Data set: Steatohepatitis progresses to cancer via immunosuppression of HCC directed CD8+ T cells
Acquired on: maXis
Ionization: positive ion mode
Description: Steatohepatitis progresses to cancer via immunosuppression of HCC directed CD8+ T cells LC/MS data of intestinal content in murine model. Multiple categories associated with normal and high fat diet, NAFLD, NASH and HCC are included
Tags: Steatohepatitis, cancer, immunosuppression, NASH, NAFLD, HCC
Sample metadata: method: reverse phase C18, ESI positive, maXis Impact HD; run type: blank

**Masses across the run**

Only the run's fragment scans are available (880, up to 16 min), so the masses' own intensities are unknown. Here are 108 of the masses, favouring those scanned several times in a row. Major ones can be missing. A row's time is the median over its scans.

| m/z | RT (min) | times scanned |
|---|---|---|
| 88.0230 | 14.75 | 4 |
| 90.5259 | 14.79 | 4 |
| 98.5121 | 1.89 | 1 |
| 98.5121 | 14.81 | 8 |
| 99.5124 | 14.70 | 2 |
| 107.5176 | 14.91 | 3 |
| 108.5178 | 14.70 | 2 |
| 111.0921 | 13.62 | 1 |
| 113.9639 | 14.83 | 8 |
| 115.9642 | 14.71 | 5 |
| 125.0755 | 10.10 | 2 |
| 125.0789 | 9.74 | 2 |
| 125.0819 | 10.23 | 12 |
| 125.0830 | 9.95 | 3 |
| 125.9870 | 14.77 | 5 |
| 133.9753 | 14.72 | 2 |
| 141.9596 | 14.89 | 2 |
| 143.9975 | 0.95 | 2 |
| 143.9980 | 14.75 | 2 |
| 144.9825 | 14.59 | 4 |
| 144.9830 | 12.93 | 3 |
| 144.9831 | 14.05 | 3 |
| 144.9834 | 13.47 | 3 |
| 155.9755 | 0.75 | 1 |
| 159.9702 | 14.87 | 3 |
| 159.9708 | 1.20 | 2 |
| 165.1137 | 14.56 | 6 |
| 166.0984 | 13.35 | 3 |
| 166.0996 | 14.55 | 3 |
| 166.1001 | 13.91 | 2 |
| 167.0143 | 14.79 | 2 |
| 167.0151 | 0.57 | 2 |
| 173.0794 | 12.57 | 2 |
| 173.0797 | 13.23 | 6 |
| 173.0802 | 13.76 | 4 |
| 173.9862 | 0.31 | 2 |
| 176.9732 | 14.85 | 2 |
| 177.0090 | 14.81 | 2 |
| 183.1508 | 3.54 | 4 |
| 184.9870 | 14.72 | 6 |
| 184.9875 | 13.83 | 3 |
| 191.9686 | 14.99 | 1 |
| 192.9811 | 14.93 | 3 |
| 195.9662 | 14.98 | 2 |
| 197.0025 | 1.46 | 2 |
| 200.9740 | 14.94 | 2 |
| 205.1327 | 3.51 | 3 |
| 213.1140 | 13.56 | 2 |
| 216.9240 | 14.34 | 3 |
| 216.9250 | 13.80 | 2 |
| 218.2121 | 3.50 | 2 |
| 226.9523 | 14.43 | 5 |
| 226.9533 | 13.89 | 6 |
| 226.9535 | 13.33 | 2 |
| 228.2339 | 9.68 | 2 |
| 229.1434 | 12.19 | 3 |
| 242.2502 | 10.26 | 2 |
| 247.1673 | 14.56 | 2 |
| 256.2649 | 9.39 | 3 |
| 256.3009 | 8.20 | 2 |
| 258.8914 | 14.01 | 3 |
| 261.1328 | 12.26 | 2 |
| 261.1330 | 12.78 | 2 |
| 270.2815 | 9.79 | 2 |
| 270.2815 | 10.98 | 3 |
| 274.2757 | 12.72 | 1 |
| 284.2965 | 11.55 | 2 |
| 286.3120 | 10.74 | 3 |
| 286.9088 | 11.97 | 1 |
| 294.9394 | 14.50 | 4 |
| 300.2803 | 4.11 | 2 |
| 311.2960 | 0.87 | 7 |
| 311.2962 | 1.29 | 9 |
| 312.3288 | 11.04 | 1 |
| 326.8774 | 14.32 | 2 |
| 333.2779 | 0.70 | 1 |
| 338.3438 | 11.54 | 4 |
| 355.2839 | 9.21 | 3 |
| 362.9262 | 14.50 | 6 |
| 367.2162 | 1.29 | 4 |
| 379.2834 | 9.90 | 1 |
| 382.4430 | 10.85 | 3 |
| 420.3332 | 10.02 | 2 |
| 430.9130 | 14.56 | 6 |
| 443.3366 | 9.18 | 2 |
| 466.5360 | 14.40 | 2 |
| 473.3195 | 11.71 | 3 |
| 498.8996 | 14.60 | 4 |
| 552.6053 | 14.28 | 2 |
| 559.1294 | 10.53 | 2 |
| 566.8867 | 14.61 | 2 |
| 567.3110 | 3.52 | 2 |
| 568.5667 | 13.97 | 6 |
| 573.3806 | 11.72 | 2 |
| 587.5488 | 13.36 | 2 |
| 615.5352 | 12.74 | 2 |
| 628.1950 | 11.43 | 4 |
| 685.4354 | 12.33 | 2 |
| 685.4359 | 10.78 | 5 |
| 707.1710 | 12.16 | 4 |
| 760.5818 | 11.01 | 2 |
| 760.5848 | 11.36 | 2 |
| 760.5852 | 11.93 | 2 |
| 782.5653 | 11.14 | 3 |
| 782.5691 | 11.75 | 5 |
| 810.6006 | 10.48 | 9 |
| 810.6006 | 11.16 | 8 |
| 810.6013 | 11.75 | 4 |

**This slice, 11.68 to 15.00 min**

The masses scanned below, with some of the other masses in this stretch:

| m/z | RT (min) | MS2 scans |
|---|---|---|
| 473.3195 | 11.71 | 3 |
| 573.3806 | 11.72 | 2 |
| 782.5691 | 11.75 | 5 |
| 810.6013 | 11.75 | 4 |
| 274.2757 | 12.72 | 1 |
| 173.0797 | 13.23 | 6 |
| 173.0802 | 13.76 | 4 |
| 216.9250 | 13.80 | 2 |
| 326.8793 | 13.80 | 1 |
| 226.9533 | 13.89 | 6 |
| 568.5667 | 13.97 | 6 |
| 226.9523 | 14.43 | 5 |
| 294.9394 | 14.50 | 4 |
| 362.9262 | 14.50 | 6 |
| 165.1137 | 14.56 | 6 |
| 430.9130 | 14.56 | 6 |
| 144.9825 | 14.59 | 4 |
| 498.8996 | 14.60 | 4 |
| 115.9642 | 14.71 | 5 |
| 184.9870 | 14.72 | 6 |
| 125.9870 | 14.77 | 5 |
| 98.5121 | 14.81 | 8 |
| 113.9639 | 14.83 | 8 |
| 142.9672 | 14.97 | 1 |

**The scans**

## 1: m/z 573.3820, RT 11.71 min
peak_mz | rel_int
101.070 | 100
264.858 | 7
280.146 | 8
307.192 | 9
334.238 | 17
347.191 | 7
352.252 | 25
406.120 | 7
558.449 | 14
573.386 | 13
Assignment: Small ions: 101.070 C4H9N2O+.

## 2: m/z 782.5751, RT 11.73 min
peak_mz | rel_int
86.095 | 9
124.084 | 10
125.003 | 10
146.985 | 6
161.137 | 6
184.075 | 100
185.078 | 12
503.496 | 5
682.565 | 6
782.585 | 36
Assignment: Probably PC 36:4, C44H80NO8P, as [M+H]+.
Assigned peaks: 184.075 C12H10NO+; 146.985 C4H4O4P+; 86.095 C5H12N+

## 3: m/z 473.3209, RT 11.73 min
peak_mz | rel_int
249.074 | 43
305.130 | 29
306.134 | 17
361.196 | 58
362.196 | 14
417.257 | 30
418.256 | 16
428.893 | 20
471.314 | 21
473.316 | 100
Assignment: Composition C29H46O3P+; not identified further. This scan alone may not settle the call.

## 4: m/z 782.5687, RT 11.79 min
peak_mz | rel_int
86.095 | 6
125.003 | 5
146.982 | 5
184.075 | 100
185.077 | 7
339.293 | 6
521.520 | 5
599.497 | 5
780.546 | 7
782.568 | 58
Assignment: Best ion formula, uncertain: C44H81NO8P+.
Assigned peaks: 782.568 C44H81NO8P+ (precursor); 86.095 C5H12N+

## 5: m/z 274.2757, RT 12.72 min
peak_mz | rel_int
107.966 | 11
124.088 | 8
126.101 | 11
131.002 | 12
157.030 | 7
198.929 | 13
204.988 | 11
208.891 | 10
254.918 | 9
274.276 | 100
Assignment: Best ion formula, uncertain: C16H36NO2+. This scan alone may not settle the call.

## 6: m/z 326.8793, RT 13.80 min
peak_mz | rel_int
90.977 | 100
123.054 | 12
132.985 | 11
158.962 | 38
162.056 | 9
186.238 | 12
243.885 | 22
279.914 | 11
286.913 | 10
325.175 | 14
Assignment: Likely inorganic or metal-containing ion. This scan alone may not settle the call.

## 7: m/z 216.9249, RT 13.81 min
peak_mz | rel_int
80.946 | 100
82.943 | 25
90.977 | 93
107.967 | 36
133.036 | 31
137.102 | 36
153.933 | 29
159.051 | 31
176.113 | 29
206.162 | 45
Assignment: Likely salt cluster ion: C2O2ClF3Na3+. This scan alone may not settle the call.

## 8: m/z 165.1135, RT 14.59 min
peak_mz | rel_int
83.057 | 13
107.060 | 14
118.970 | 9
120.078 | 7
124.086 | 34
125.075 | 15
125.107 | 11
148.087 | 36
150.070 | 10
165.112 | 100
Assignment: Composition C8H13N4+; not identified further.
Assigned peaks: 165.112 C8H13N4+ (precursor); 148.087 C8H10N3+; 125.107 C7H13N2+; 124.086 C6H10N3+; 107.060 C6H7N2+

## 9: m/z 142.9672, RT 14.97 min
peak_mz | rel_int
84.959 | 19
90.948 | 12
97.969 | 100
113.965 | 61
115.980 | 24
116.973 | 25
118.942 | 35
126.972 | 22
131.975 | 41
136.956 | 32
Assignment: Likely inorganic or metal-containing ion.

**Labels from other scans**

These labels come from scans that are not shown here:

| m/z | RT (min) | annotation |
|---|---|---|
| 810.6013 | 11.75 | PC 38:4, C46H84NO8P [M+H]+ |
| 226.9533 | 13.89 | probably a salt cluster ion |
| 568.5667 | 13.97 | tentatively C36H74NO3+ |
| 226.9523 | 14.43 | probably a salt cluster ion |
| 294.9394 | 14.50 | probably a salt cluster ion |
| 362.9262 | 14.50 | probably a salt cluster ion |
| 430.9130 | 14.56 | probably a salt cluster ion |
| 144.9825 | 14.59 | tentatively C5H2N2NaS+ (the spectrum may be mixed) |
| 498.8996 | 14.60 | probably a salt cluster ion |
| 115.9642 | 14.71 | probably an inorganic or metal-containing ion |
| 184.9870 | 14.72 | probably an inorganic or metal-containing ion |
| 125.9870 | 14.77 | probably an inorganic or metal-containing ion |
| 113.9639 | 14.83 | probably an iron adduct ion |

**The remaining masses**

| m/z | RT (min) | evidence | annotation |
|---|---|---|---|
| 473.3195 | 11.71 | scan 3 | probably C29H46O3P+ |
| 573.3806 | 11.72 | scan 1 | unknown |
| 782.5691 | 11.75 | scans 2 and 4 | likely PC 36:4, C44H80NO8P [M+H]+ |
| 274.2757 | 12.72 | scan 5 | tentatively C16H36NO2+ |
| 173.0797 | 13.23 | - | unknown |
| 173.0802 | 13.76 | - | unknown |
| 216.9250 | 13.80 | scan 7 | probably a salt cluster ion |
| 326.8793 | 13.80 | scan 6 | probably an inorganic or metal-containing ion |
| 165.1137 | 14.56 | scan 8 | C8H13N4+ |
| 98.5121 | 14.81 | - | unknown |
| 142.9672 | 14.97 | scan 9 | probably an inorganic or metal-containing ion |